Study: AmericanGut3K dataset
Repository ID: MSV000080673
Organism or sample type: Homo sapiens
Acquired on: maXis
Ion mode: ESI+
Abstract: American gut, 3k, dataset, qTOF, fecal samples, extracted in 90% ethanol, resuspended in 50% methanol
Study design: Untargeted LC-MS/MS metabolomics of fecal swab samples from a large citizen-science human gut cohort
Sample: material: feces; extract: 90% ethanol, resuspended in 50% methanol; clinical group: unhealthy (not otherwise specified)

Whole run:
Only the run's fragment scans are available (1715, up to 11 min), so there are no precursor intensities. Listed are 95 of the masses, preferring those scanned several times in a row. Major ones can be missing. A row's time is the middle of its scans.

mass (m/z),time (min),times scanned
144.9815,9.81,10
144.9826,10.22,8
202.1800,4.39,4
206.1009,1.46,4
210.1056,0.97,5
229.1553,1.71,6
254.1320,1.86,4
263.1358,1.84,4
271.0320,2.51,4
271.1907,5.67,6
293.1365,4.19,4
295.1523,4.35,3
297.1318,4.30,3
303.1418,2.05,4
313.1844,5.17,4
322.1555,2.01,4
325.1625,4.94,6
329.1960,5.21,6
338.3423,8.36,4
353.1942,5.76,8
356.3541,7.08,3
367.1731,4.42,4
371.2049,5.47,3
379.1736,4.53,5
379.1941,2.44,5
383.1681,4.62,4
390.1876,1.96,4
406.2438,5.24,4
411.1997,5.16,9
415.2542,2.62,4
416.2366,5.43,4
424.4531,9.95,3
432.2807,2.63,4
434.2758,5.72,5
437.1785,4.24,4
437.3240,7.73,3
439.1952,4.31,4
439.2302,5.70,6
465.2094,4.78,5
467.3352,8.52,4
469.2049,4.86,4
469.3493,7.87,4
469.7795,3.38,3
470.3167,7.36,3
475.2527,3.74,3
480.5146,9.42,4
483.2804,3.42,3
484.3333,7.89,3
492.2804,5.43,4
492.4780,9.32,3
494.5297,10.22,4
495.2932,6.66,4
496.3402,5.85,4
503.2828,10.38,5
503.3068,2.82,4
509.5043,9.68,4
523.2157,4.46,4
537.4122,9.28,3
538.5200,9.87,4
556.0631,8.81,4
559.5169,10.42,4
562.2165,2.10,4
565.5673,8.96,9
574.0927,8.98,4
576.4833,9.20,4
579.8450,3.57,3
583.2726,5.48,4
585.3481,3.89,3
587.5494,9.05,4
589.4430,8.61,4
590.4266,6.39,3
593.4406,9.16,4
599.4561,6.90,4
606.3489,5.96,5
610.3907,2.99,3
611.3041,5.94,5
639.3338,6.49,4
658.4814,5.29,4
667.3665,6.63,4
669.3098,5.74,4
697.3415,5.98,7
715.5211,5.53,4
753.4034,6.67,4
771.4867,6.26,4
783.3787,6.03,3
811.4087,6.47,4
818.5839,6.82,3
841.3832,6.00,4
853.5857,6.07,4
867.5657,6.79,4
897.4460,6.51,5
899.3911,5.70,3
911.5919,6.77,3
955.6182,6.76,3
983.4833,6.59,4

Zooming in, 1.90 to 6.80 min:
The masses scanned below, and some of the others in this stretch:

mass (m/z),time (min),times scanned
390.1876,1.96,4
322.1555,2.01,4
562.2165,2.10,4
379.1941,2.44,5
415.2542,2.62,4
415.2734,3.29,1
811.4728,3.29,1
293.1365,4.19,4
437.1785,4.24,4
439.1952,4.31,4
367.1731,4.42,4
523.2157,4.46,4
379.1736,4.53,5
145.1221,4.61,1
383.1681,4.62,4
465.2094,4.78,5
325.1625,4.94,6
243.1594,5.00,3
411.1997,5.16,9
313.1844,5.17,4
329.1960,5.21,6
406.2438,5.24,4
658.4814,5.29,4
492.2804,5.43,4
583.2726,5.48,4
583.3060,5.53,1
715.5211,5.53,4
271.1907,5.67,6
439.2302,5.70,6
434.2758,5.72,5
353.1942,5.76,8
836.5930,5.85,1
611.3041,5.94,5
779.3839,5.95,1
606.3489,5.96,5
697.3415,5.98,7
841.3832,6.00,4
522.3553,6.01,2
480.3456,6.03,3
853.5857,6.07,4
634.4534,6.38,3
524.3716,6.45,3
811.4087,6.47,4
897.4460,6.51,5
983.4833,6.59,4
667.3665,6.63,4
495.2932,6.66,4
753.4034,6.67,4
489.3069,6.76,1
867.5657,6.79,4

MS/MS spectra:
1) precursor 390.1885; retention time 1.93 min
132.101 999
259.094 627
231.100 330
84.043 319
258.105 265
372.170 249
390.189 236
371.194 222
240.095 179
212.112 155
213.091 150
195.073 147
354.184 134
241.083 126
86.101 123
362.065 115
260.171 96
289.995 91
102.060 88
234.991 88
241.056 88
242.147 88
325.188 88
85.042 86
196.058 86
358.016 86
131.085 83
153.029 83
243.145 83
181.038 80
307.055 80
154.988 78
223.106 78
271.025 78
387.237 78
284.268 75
C16H28N3O8+; most likely C16H27N3O8 as [M+H]+. No structure assigned. A better scan would help confirm this.
Peaks:
  390.189: precursor
  259.094: C13H13N3O3+•
  241.083: C13H11N3O2+•
  231.100: C14H15O3+
  223.106: C11H15N2O3+
  213.091: C14H13O2+
  212.112: C7H18NO6+
  153.029: C6H5N2O3+
  132.101: C6H14NO2+
  131.085: C10H11+
Structure candidates for C16H27N3O8 [M+H]+, most likely first:
  Glu-Glu-Ile, CCC(C)C(NC(=O)C(CCC(=O)O)NC(=O)C(N)CCC(=O)O)C(=O)O (13%)
  Glu-Glu-Leu, CC(C)CC(NC(=O)C(CCC(=O)O)NC(=O)C(N)CCC(=O)O)C(=O)O (10%)
  something else (77%)

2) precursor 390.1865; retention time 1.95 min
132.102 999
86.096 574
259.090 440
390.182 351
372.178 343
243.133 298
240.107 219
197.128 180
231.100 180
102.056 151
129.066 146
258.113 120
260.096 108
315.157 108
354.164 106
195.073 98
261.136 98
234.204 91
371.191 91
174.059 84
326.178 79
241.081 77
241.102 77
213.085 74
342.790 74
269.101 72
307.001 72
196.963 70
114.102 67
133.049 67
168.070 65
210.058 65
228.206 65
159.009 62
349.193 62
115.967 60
C16H28N3O8+; most likely C16H27N3O8 as [M+H]+. No structure assigned.
Peaks:
  390.182: precursor
  372.178: C16H26N3O7+ (loss of H2O)
  354.164: C16H24N3O6+ (loss of 2 H2O)
  269.101: C13H17O6+
  258.113: C15H16NO3+
  243.133: C11H19N2O4+
  241.102: C7H17N2O7+
  241.081: C10H13N2O5+
  240.107: C8H18NO7+
  231.100: C14H15O3+
  228.206: C12H26N3O+
  213.085: C9H13N2O4+
  197.128: C10H17N2O2+
  133.049: C5H9O4+
  132.102: C6H14NO2+
  129.066: C5H9N2O2+
  114.102: C5H12N3+
  86.096: C5H12N+
Structure candidates for C16H27N3O8 [M+H]+, most likely first:
  Glu-Glu-Ile, CCC(C)C(NC(=O)C(CCC(=O)O)NC(=O)C(N)CCC(=O)O)C(=O)O (18%)
  Glu-Glu-Leu, CC(C)CC(NC(=O)C(CCC(=O)O)NC(=O)C(N)CCC(=O)O)C(=O)O (14%)
  something else (68%)

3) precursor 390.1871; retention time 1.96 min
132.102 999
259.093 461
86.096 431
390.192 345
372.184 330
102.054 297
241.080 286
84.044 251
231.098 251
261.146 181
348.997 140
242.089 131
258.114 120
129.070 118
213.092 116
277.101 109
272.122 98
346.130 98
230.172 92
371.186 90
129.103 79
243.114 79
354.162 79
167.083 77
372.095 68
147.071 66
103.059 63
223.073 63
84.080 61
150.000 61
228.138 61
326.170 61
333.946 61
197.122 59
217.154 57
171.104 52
C16H28N3O8+; most likely C16H27N3O8 as [M+H]+. No structure assigned. A better scan would help confirm this.
Peaks:
  326.170: C15H24N3O5+ (loss of CH2O2 + H2O)
  277.101: C10H17N2O7+
  272.122: C11H18N3O5+
  261.146: C14H19N3O2+•
  259.093: C10H15N2O6+
  242.089: C10H14N2O5+•
  241.080: C10H13N2O5+
  231.098: C9H15N2O5+
  228.138: C15H18NO+
  217.154: C10H21N2O3+
  132.102: C6H14NO2+
  129.103: C6H13N2O+
  129.070: C10H9+
  102.054: C4H8NO2+
  86.096: C5H12N+
  84.080: C5H10N+
  84.044: C4H6NO+
Structure candidates for C16H27N3O8 [M+H]+, most likely first:
  Glu-Glu-Ile, CCC(C)C(NC(=O)C(CCC(=O)O)NC(=O)C(N)CCC(=O)O)C(=O)O (13%)
  Glu-Glu-Leu, CC(C)CC(NC(=O)C(CCC(=O)O)NC(=O)C(N)CCC(=O)O)C(=O)O (10%)
  something else (77%)

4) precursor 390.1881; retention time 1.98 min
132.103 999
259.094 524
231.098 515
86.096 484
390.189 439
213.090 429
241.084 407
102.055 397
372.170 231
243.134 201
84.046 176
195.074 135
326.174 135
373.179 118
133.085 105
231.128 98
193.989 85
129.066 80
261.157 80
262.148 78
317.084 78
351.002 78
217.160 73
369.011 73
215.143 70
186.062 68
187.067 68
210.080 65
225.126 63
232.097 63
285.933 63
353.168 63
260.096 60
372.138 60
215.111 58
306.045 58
C16H28N3O8+; most likely C16H27N3O8 as [M+H]+. No structure assigned. A better scan would help confirm this.
Peaks:
  390.189: precursor
  259.094: C13H13N3O3+•
  243.134: C11H19N2O4+
  232.097: C13H14NO3+
  231.098: C9H15N2O5+
  215.143: C15H19O+
  213.090: C14H13O2+
  129.066: C5H9N2O2+
  102.055: C4H8NO2+
  86.096: C5H12N+
Structure candidates for C16H27N3O8 [M+H]+, most likely first:
  Glu-Glu-Ile, CCC(C)C(NC(=O)C(CCC(=O)O)NC(=O)C(N)CCC(=O)O)C(=O)O (13%)
  Glu-Glu-Leu, CC(C)CC(NC(=O)C(CCC(=O)O)NC(=O)C(N)CCC(=O)O)C(=O)O (10%)
  something else (77%)

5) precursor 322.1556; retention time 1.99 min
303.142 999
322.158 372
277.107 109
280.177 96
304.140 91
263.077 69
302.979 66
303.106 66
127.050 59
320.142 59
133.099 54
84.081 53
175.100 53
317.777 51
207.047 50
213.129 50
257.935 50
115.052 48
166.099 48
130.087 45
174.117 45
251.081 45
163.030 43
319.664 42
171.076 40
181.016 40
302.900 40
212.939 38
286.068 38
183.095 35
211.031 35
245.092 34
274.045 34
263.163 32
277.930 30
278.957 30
Best ion formula, uncertain: C19H20N3O2+.

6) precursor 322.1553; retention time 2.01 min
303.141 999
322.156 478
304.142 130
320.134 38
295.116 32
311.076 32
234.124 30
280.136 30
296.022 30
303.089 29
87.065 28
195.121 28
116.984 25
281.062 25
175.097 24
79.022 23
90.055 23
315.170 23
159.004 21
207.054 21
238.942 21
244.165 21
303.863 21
Best ion formula, uncertain: C19H20N3O2+.

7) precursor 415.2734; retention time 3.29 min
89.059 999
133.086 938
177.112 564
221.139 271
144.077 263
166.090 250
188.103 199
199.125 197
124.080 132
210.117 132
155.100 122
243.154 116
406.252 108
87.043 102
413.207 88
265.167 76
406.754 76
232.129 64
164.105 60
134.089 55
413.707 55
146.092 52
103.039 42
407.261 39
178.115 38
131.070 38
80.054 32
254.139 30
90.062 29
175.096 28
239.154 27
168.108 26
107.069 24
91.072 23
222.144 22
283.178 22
Small ions: 89.059 C4H9O2+, 87.043 C4H7O2+. Possible markers: 89.059 (polyethylene glycol unit). Formula: undetermined. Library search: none.

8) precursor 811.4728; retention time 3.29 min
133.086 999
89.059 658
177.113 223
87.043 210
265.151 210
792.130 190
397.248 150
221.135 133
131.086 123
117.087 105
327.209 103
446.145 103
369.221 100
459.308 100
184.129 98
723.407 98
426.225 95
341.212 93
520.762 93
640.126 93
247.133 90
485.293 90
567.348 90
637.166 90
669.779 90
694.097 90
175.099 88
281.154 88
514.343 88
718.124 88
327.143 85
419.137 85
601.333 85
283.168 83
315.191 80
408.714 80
Small ions: 131.086 C10H11+, 89.059 C4H9O2+, 87.043 C4H7O2+. Possible markers: 89.059 (polyethylene glycol unit). Formula: undetermined. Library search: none.

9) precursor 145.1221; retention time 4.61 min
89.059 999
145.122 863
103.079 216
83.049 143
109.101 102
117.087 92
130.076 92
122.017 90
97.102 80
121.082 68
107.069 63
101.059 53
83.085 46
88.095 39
C8H17O2+; most likely C8H16O2 as [M+H]+. No structure assigned. Class: Fatty Acyls.
Peaks:
  145.122: precursor
  109.101: C8H13+ (loss of 2 H2O)
  101.059: C5H9O2+ (loss of C3H8)
  97.102: C7H13+ (loss of CH4O2)
  83.085: C6H11+ (loss of C2H6O2)
  83.049: C5H7O+
Structure candidates for C8H16O2 [M+H]+, most likely first:
  octanoate, CCCCCCCC(=O)O (23%)
  6-Methylheptanoic acid, CC(C)CCCCC(=O)O (5%)
  Methyl heptanoate, CCCCCCC(=O)OC (4%)
  something else (68%)

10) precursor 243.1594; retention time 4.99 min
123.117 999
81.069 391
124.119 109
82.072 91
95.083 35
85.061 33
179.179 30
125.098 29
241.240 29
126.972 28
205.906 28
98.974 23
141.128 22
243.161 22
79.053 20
C13H23O4+; most likely C13H22O4 as [M+H]+. No structure assigned.
Peaks:
  243.161: precursor
  123.117: C9H15+
  81.069: C6H9+

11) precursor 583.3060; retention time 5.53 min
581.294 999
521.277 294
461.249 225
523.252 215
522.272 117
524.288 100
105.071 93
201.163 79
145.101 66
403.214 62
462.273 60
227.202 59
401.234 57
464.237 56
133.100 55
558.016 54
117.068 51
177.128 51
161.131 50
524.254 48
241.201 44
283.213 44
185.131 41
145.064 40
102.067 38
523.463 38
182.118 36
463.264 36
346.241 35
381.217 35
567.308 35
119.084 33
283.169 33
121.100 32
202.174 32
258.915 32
Small ions: 145.101 C11H13+. Formula: undetermined. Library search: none.

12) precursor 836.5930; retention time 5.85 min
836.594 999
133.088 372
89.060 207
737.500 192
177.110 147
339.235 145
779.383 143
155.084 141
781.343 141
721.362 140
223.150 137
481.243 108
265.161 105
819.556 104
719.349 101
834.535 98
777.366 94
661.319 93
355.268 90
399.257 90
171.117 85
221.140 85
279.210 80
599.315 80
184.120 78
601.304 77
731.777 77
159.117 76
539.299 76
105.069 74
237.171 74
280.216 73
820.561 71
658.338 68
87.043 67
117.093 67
Small ions: 171.117 C13H15+, 159.117 C12H15+, 89.060 C4H9O2+. Possible markers: 89.060 (polyethylene glycol unit). Formula: undetermined. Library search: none.

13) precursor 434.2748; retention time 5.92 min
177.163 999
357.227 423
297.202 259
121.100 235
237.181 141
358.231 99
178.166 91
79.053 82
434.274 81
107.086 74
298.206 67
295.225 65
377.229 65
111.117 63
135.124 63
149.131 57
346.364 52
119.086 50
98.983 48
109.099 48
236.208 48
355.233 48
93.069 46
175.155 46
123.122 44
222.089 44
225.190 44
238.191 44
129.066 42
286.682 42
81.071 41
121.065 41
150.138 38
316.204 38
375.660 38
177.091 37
C21H40NO8+; most likely C21H36O8 as [M+NH4]+. No structure assigned. Class: Carboxylic acids and derivatives.
Peaks:
  434.274: precursor
  357.227: C19H33O6+ (loss of C2H7NO2)
  355.233: C16H35O8+ (loss of C5H5N)
  295.225: C18H31O3+
  222.089: C15H12NO+
  177.163: C13H21+
  121.100: C9H13+
  121.065: C8H9O+
  119.086: C9H11+
  111.117: C8H15+
  107.086: C8H11+
  93.069: C7H9+
  79.053: C6H7+
Structure candidates for C21H36O8 [M+NH4]+, most likely first:
  [7-acetyloxy-4,4-bis(3-acetyloxypropyl)heptyl] acetate, CC(=O)OCCCC(CCCOC(C)=O)(CCCOC(C)=O)CCCOC(C)=O (7%)
  [(2S,3S,4R)-2,3,4-triacetyloxytridecyl] acetate, CCCCCCCCCC(OC(C)=O)C(OC(C)=O)C(COC(C)=O)OC(C)=O (5%)
  something else (88%)

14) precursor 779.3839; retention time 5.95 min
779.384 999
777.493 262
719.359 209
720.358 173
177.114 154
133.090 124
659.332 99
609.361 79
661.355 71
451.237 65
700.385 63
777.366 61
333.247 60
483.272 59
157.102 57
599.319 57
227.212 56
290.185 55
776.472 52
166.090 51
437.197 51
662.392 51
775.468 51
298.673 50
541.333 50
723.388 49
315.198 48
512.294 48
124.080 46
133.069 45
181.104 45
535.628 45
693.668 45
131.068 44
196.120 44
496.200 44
Neutral losses: C2H4O2 to 719.359, C6H12O6 to 599.319. Formula: undetermined. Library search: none.

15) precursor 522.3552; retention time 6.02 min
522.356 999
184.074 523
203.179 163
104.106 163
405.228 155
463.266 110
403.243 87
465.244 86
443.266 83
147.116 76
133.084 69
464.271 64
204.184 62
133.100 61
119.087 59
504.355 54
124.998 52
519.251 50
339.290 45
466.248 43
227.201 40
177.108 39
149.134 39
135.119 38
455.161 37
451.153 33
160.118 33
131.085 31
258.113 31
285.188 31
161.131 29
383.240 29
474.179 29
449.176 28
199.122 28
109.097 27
Level 3: LPC 18:1 | C26H52NO7P | [M+H]+. The chain is known only by its carbons and double bonds.
Peaks:
  522.356: precursor
  339.290: C21H39O3+
  227.201: C14H27O2+
  203.179: C15H23+
  184.074: C5H15NO4P+
  147.116: C11H15+
  131.085: C10H11+
  104.106: C5H14NO+

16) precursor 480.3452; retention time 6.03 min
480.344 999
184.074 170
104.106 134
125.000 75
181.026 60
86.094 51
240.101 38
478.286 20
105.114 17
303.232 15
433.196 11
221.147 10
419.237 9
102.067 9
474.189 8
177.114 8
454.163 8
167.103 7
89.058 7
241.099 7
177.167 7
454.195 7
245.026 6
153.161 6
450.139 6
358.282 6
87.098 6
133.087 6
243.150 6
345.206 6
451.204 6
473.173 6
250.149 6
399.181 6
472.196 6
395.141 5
C24H51NO6P+; most likely C24H50NO6P as [M+H]+. No structure assigned. Class: Glycerophospholipids.
Peaks:
  480.344: precursor
  241.099: C12H18O3P+
  184.074: C5H15NO4P+
  181.026: C5H10O5P+
  125.000: C2H6O4P+
  104.106: C5H14NO+

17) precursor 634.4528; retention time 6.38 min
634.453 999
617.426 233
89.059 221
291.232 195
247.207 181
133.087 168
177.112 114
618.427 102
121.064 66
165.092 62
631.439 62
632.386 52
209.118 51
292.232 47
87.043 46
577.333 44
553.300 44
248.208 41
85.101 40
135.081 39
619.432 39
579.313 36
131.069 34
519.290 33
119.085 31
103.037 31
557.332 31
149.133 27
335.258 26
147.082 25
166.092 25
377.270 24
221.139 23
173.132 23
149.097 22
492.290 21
Composition C33H64NO10+; not identified further. Class: Phenol ethers.
Peaks:
  634.453: precursor
  617.426: C33H61O10+ (loss of NH3)
  335.258: C21H35O3+
  291.232: C19H31O2+
  221.139: C10H21O5+
  209.118: C12H17O3+
  173.132: C13H17+
  149.133: C11H17+
  135.081: C9H11O+
  131.069: C6H11O3+
  121.064: C8H9O+
  119.085: C9H11+
  89.059: C4H9O2+
  87.043: C4H7O2+
  85.101: C6H13+

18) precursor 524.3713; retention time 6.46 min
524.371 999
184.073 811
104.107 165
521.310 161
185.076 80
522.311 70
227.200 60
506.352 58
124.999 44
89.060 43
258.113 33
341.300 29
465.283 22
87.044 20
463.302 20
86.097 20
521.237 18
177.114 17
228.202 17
Level 3: LPC 18:0 | C26H54NO7P | [M+H]+. The spectrum gives chain length, not branching or attachment site.
Peaks:
  524.371: precursor
  227.200: C14H27O2+
  184.073: C5H15NO4P+
  124.999: C2H6O4P+
  104.107: C5H14NO+

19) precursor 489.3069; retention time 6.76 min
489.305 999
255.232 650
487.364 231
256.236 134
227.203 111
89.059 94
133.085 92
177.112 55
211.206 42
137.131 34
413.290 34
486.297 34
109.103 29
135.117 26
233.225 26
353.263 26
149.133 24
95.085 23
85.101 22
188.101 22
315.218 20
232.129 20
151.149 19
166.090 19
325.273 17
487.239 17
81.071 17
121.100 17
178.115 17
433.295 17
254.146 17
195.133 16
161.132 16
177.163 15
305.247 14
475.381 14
Best ion formula, uncertain: C25H45O9+. This spectrum alone may not be enough to confirm it.
Peaks:
  489.305: precursor
  413.290: C23H41O6+ (loss of C2H4O3)
  255.232: C16H31O2+
  211.206: C14H27O+
  89.059: C4H9O2+

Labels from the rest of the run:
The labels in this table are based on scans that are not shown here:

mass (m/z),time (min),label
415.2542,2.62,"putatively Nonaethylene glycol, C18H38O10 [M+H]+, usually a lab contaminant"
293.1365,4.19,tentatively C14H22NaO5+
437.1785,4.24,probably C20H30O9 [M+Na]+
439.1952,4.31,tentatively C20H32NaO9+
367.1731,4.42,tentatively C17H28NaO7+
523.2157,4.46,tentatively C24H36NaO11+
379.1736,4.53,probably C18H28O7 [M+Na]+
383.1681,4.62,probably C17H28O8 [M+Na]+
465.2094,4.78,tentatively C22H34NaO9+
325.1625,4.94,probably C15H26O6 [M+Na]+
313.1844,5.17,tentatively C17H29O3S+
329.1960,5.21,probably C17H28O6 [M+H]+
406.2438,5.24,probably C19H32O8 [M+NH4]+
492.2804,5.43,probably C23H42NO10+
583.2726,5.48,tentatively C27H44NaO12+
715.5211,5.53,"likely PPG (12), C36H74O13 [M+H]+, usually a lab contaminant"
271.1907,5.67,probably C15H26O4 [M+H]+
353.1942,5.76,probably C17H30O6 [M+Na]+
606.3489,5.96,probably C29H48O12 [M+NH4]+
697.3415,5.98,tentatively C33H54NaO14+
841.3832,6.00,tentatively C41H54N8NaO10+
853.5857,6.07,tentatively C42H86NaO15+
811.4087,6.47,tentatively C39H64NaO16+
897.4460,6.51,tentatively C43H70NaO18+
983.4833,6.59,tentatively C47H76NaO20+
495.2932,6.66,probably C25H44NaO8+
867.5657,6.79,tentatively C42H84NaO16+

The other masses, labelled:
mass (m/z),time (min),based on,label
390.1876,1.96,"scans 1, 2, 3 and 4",probably C16H27N3O8 [M+H]+
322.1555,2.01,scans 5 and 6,tentatively C19H20N3O2+
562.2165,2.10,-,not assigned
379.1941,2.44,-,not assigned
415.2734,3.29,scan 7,not assigned
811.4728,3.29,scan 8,not assigned
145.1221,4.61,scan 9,probably C8H16O2 [M+H]+
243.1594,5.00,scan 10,probably C13H22O4 [M+H]+
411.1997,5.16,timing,probably [M+Na]+ of the molecule that gives 406.2438 (C19H32O8)
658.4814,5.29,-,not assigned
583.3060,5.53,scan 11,not assigned
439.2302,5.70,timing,probably [M+Na]+ of the molecule that gives 434.2758 (C21H36O8)
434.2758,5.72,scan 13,probably C21H36O8 [M+NH4]+
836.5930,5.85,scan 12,not assigned
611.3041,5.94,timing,probably [M+Na]+ of the molecule that gives 606.3489 (C29H48O12)
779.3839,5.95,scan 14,not assigned
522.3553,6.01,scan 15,"LPC 18:1, C26H52NO7P [M+H]+"
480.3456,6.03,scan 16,probably C24H50NO6P [M+H]+
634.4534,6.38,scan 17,"C33H64NO10+, in a PEG-type series, so probably a contaminant"
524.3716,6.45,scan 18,"LPC 18:0, C26H54NO7P [M+H]+"
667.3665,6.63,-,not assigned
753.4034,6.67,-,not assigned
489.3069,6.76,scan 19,tentatively C25H45O9+

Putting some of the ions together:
- At 5.24 min, 2 masses probably come from one molecule, C19H32O8: 406.2438 [M+NH4]+ and 411.1997 [M+Na]+.
- At 5.72 min, 2 masses probably come from one molecule, C21H36O8: 434.2758 [M+NH4]+ and 439.2302 [M+Na]+.
- At 5.96 min, 2 masses probably come from one molecule, C29H48O12: 606.3489 [M+NH4]+ and 611.3041 [M+Na]+.